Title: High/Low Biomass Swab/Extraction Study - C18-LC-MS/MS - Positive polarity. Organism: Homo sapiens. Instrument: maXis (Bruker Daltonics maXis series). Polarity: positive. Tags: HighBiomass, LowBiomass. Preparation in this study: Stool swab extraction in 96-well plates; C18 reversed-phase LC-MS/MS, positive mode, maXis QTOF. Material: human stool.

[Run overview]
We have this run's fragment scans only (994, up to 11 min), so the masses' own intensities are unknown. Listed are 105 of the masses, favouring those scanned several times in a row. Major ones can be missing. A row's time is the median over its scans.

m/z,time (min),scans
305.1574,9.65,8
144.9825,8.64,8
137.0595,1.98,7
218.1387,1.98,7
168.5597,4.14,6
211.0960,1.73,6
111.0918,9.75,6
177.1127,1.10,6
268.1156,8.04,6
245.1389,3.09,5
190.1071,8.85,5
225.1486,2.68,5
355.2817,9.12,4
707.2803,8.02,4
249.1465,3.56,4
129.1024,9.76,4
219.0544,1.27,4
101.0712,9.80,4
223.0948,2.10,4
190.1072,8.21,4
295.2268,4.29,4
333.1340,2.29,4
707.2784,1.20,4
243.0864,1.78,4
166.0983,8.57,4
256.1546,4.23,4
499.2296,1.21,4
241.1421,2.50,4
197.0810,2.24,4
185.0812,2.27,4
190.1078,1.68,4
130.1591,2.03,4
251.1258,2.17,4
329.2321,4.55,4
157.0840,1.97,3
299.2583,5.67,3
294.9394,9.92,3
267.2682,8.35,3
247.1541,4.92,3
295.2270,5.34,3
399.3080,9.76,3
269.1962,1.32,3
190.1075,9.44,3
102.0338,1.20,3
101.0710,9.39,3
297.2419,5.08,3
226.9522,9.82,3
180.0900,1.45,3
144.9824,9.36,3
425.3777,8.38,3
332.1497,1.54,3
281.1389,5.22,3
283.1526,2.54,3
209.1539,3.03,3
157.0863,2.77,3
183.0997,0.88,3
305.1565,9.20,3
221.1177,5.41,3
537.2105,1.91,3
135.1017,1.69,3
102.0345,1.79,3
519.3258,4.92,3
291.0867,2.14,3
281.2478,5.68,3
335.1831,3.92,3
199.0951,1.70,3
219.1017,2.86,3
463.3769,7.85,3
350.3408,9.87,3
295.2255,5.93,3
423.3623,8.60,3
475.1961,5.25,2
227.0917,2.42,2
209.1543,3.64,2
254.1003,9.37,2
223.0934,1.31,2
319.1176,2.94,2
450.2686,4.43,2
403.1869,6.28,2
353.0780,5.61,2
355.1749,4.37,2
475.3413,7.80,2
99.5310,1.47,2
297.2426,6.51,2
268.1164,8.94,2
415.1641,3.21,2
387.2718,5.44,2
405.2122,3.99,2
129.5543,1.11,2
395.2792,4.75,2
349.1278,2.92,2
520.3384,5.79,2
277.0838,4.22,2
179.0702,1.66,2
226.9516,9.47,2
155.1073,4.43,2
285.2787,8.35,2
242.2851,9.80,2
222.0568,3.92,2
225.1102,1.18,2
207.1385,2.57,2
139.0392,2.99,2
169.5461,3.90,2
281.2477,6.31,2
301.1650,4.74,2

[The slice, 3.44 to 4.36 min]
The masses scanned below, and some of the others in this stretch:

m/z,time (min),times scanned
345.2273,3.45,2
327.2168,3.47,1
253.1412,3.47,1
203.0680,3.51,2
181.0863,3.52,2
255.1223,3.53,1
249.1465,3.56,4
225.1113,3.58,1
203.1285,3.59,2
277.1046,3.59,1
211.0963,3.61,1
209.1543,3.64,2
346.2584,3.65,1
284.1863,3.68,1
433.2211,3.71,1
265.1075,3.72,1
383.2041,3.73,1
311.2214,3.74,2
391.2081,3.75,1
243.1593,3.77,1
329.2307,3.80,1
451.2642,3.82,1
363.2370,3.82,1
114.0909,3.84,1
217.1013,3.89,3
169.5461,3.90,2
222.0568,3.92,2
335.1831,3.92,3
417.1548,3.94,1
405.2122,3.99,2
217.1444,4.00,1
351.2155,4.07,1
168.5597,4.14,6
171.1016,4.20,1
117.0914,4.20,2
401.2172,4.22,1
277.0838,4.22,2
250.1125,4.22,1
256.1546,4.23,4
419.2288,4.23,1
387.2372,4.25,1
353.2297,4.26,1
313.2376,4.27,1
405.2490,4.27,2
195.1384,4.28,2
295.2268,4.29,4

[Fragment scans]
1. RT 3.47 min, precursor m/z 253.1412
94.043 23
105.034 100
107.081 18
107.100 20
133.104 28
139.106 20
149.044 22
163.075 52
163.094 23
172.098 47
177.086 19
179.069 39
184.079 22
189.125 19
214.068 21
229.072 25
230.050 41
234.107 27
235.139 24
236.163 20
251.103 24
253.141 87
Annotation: Losses from the precursor: CH2O2 + H2O to 189.125. Low-mass fragments fit 107.081 C3H11N2O2+. Formula: undetermined. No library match.

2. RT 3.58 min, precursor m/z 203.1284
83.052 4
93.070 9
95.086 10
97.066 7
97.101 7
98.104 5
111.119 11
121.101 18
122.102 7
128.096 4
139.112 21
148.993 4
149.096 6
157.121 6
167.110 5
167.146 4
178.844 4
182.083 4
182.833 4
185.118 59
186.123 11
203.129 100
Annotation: Ion C10H19O4+, likely [M+H]+ of C10H18O4; structure open. Class: Fatty Acyls.
Peak formulas, by exact mass: 203.129 = precursor; 185.118 = C10H17O3+ (loss of H2O); 157.121 = C9H17O2+ (loss of CH2O2); 149.096 = C10H13O+ (loss of 3 H2O); 139.112 = C9H15O+ (loss of CH2O2 + H2O); 121.101 = C9H13+; 97.101 = C7H13+; 97.066 = C6H9O+; 95.086 = C7H11+; 93.070 = C7H9+
Possible structures for C10H18O4 [M+H]+ (probability): 0.48 Sebacic acid, O=C(O)CCCCCCCCC(=O)O; 0.52 something else

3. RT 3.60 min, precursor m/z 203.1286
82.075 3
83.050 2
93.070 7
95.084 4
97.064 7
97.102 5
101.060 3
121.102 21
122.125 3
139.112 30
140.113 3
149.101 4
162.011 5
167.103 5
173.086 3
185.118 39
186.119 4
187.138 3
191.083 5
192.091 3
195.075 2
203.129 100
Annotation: Ion C10H19O4+, likely [M+H]+ of C10H18O4; structure open. Class: Fatty Acyls.
Peak formulas, by exact mass: 203.129 = precursor; 185.118 = C10H17O3+ (loss of H2O); 139.112 = C9H15O+ (loss of CH2O2 + H2O); 121.102 = C9H13+; 101.060 = C5H9O2+; 97.102 = C7H13+; 97.064 = C6H9O+; 93.070 = C7H9+; 83.050 = C5H7O+
Possible structures for C10H18O4 [M+H]+ (probability): 0.48 Sebacic acid, O=C(O)CCCCCCCCC(=O)O; 0.52 something else

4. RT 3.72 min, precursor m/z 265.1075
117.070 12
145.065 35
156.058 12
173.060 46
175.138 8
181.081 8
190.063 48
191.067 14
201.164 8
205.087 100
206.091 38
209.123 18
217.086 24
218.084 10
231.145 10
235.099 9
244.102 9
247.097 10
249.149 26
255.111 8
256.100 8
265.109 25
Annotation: Composition C14H17O5+; not identified further.
Peak formulas, by exact mass: 265.109 = precursor; 247.097 = C14H15O4+ (loss of H2O); 235.099 = C13H15O4+ (loss of CH2O); 217.086 = C13H13O3+ (loss of CH4O2); 205.087 = C12H13O3+ (loss of C2H4O2); 173.060 = C11H9O2+ (loss of C3H8O3); 145.065 = C10H9O+; 117.070 = C9H9+

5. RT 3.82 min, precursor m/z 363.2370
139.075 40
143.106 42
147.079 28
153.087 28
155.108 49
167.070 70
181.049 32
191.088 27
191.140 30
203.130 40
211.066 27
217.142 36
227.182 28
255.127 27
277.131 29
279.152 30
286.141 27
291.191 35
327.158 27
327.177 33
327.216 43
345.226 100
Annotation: Losses from the precursor: H2O to 345.226, 2 H2O to 327.216. Low-mass fragments fit 155.108 C9H15O2+. Formula: undetermined. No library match.

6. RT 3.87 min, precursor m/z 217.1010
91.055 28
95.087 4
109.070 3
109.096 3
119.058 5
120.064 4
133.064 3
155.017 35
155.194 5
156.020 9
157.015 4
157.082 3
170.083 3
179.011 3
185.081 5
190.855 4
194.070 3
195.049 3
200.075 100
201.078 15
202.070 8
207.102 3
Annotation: Ion C9H17N2O2S+, likely [M+NH4]+ of C9H13NO2S; structure open. Class: Benzene and substituted derivatives.
Peak formulas, by exact mass: 200.075 = C9H14NO2S+ (loss of NH3); 91.055 = C7H7+
Possible structures for C9H13NO2S [M+NH4]+ (probability): 0.10 N1,N1,4-trimethylbenzene-1-sulfonamide, Cc1ccc(S(=O)(=O)N(C)C)cc1; 0.04 Ethyl tosylamide, CCNS(=O)(=O)c1ccc(C)cc1; 0.86 something else

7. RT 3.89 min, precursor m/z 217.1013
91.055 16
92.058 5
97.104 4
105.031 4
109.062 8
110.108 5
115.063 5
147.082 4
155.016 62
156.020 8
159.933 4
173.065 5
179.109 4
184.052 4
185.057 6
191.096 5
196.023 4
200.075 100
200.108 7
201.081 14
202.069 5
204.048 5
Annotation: Ion C9H17N2O2S+, likely [M+NH4]+ of C9H13NO2S; structure open. Class: Benzene and substituted derivatives.
Peak formulas, by exact mass: 200.075 = C9H14NO2S+ (loss of NH3); 91.055 = C7H7+
Possible structures for C9H13NO2S [M+NH4]+ (probability): 0.10 N1,N1,4-trimethylbenzene-1-sulfonamide, Cc1ccc(S(=O)(=O)N(C)C)cc1; 0.04 Ethyl tosylamide, CCNS(=O)(=O)c1ccc(C)cc1; 0.86 something else

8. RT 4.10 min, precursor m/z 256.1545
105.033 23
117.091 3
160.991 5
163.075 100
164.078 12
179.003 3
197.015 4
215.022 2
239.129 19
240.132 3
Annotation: Ion C13H22NO4+, likely [M+NH4]+ of C13H18O4; structure open. Class: Benzene and substituted derivatives.
Peak formulas, by exact mass: 239.129 = C13H19O4+ (loss of NH3); 163.075 = C10H11O2+; 105.033 = C7H5O+
Possible structures for C13H18O4 [M+NH4]+ (probability): 0.28 1-(2-hydroxypropoxy)propan-2-yl benzoate, CC(O)COCC(C)OC(=O)c1ccccc1; 0.09 1-(1-hydroxypropan-2-yloxy)propan-2-yl benzoate, CC(CO)OCC(C)OC(=O)c1ccccc1; 0.07 2-(2-hydroxypropoxy)propyl benzoate, CC(O)COC(C)COC(=O)c1ccccc1; 0.03 2-(1-hydroxypropan-2-yloxy)propyl benzoate, CC(CO)OC(C)COC(=O)c1ccccc1; 0.53 something else

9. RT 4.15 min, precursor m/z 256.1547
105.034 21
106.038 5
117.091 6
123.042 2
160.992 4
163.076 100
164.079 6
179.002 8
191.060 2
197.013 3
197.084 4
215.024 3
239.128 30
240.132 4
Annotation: Ion C13H22NO4+, likely [M+NH4]+ of C13H18O4; structure open. Class: Benzene and substituted derivatives.
Peak formulas, by exact mass: 239.128 = C13H19O4+ (loss of NH3); 163.076 = C10H11O2+; 117.091 = C6H13O2+; 105.034 = C7H5O+
Possible structures for C13H18O4 [M+NH4]+ (probability): 0.28 1-(2-hydroxypropoxy)propan-2-yl benzoate, CC(O)COCC(C)OC(=O)c1ccccc1; 0.09 1-(1-hydroxypropan-2-yloxy)propan-2-yl benzoate, CC(CO)OCC(C)OC(=O)c1ccccc1; 0.07 2-(2-hydroxypropoxy)propyl benzoate, CC(O)COC(C)COC(=O)c1ccccc1; 0.03 2-(1-hydroxypropan-2-yloxy)propyl benzoate, CC(CO)OC(C)COC(=O)c1ccccc1; 0.53 something else

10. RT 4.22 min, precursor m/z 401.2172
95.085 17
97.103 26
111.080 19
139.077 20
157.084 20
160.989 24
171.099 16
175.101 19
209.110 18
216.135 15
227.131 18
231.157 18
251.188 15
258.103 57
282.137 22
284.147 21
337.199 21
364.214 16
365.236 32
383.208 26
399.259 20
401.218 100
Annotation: Tentative composition C20H33O8+. This ion alone may not settle the call. Much of the strong signal is not assigned to this ion.

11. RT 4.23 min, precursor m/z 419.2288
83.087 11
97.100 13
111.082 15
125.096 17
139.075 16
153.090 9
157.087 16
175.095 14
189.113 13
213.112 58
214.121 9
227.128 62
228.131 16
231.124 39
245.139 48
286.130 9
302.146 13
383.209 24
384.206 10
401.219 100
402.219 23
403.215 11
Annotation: Tentative composition C20H35O9+.
Peak formulas, by exact mass: 401.219 = C20H33O8+ (loss of H2O); 383.209 = C20H31O7+ (loss of 2 H2O); 245.139 = C12H21O5+; 231.124 = C11H19O5+; 227.128 = C12H19O4+; 213.112 = C11H17O4+; 189.113 = C9H17O4+; 175.095 = C8H15O4+; 157.087 = C8H13O3+; 153.090 = C9H13O2+; 139.075 = C8H11O2+; 125.096 = C8H13O+; 111.082 = C7H11O+; 97.100 = C7H13+; 83.087 = C6H11+

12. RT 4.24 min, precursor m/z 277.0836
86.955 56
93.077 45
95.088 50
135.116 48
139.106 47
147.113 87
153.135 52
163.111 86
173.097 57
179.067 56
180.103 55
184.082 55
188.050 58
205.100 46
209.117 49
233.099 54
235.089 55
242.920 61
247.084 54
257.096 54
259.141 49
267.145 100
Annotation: Elutes with scan 8, and the two masses fit one molecule, C13H18O4, as [M+NH4]+ there and [M+K]+ here. That would make the ion C13H18KO4+.

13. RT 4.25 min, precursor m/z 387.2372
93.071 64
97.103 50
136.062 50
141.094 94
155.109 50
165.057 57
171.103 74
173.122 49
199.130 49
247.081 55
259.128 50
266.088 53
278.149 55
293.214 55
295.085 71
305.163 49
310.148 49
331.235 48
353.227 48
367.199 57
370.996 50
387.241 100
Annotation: Composition C20H35O7+; not identified further. This ion alone may not settle the call. Much of the strong signal is not assigned to this ion.

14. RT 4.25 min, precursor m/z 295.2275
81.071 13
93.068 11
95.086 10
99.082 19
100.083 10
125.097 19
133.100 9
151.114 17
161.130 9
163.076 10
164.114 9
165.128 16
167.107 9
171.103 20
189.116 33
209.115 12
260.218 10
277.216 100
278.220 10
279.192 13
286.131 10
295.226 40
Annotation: Composition C18H31O3+; not identified further.
Peak formulas, by exact mass: 295.226 = precursor; 277.216 = C18H29O2+ (loss of H2O); 171.103 = C9H15O3+; 167.107 = C10H15O2+; 165.128 = C11H17O+; 133.100 = C10H13+; 125.097 = C8H13O+; 99.082 = C6H11O+; 95.086 = C7H11+; 93.068 = C7H9+; 81.071 = C6H9+

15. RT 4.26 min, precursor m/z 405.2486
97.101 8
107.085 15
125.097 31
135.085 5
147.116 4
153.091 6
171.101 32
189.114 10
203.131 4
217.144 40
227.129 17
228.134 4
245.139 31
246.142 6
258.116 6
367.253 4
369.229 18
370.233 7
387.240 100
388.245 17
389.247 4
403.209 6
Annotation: Tentative composition C20H37O8+.
Peak formulas, by exact mass: 387.240 = C20H35O7+ (loss of H2O); 369.229 = C20H33O6+ (loss of 2 H2O); 245.139 = C12H21O5+; 227.129 = C12H19O4+; 217.144 = C11H21O4+; 189.114 = C9H17O4+; 171.101 = C9H15O3+; 153.091 = C9H13O2+; 125.097 = C8H13O+; 107.085 = C8H11+; 97.101 = C7H13+

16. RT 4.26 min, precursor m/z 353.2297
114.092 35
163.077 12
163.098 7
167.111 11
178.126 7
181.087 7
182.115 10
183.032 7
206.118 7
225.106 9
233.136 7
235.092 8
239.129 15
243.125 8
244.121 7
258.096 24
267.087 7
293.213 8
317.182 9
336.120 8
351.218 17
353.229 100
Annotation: Tentative composition C18H34NaO5+. This ion alone may not settle the call.

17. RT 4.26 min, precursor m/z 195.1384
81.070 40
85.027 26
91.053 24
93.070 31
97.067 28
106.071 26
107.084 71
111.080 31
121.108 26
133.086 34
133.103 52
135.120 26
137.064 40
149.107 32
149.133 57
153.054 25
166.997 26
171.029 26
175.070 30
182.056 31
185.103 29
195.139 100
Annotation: Composition C12H19O2+; not identified further. Much of the strong signal is not assigned to this ion.

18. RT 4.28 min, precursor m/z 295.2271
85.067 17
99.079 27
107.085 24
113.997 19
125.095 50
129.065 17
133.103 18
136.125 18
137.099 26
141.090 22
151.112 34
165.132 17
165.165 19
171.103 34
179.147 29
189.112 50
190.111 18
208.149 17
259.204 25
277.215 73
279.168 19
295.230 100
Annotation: Composition C18H31O3+; not identified further.

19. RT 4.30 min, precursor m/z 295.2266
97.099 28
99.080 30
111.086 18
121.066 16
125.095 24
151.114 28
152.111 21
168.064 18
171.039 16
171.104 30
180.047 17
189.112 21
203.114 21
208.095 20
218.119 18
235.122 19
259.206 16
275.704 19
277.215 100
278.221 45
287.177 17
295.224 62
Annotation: Losses from the precursor: H2O to 277.215, 2 H2O to 259.206. Formula: undetermined. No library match.

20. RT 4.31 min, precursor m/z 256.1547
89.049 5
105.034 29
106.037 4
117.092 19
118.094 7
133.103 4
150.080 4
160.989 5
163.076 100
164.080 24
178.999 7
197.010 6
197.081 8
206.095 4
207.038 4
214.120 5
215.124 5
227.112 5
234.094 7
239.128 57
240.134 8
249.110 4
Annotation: Ion C13H22NO4+, likely [M+NH4]+ of C13H18O4; structure open. Class: Benzene and substituted derivatives.
Peak formulas, by exact mass: 239.128 = C13H19O4+ (loss of NH3); 197.081 = C10H13O4+ (loss of C3H9N); 163.076 = C10H11O2+; 117.092 = C6H13O2+; 105.034 = C7H5O+
Possible structures for C13H18O4 [M+NH4]+ (probability): 0.28 1-(2-hydroxypropoxy)propan-2-yl benzoate, CC(O)COCC(C)OC(=O)c1ccccc1; 0.09 1-(1-hydroxypropan-2-yloxy)propan-2-yl benzoate, CC(CO)OCC(C)OC(=O)c1ccccc1; 0.07 2-(2-hydroxypropoxy)propyl benzoate, CC(O)COC(C)COC(=O)c1ccccc1; 0.03 2-(1-hydroxypropan-2-yloxy)propyl benzoate, CC(CO)OC(C)COC(=O)c1ccccc1; 0.53 something else

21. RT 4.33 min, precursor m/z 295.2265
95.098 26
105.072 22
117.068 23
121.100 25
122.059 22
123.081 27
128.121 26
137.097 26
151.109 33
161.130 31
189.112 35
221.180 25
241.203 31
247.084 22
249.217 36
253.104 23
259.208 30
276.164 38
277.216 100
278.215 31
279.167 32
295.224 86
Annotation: Composition C18H31O3+; not identified further. Much of the strong signal is not assigned to this ion.

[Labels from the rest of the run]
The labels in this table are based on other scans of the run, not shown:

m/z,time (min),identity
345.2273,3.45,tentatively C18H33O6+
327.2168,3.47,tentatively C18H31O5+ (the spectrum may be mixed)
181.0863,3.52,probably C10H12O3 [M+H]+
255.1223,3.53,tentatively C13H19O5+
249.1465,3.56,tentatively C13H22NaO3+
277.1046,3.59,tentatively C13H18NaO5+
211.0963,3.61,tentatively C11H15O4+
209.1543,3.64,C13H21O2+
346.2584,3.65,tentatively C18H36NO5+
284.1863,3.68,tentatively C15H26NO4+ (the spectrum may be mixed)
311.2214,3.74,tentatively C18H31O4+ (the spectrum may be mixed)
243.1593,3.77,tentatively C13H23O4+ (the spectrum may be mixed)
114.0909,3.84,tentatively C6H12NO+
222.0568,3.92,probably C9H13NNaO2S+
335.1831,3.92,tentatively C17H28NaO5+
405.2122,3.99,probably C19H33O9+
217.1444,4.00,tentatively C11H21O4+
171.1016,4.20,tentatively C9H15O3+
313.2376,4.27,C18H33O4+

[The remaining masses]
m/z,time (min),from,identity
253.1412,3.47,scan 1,no label
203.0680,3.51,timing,probably [M+Na]+ of the molecule that gives 181.0863 (C10H12O3)
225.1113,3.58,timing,probably [M+Na]+ of the molecule that gives 203.1285 (C10H18O4)
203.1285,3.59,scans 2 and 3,probably C10H18O4 [M+H]+
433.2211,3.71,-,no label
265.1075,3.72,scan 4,C14H17O5+
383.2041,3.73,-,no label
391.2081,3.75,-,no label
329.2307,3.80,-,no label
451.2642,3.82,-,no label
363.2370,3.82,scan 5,no label
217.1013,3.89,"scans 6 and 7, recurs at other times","probably C9H13NO2S [M+NH4]+ (perhaps background, or a peak's tail)"
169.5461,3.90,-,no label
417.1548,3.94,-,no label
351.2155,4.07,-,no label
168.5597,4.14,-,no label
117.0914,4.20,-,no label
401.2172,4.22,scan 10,tentatively C20H33O8+ (the spectrum may be mixed)
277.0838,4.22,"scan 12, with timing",probably [M+K]+ of the molecule that gives 256.1546 (C13H18O4)
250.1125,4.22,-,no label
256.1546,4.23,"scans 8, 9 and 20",probably C13H18O4 [M+NH4]+
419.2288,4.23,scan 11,tentatively C20H35O9+
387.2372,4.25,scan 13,probably C20H35O7+ (the spectrum may be mixed)
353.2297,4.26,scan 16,tentatively C18H34NaO5+
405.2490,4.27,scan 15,tentatively C20H37O8+
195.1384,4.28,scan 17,probably C12H19O2+ (the spectrum may be mixed)
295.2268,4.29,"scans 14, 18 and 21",C18H31O3+

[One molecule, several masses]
- At 3.52 min, 2 masses probably come from one molecule, C10H12O3: 181.0863 [M+H]+ and 203.0680 [M+Na]+.
- At 3.59 min, 2 masses probably come from one molecule, C10H18O4: 203.1285 [M+H]+ and 225.1113 [M+Na]+.
- At 4.23 min, 2 masses probably come from one molecule, C13H18O4: 256.1546 [M+NH4]+ and 277.0838 [M+K]+.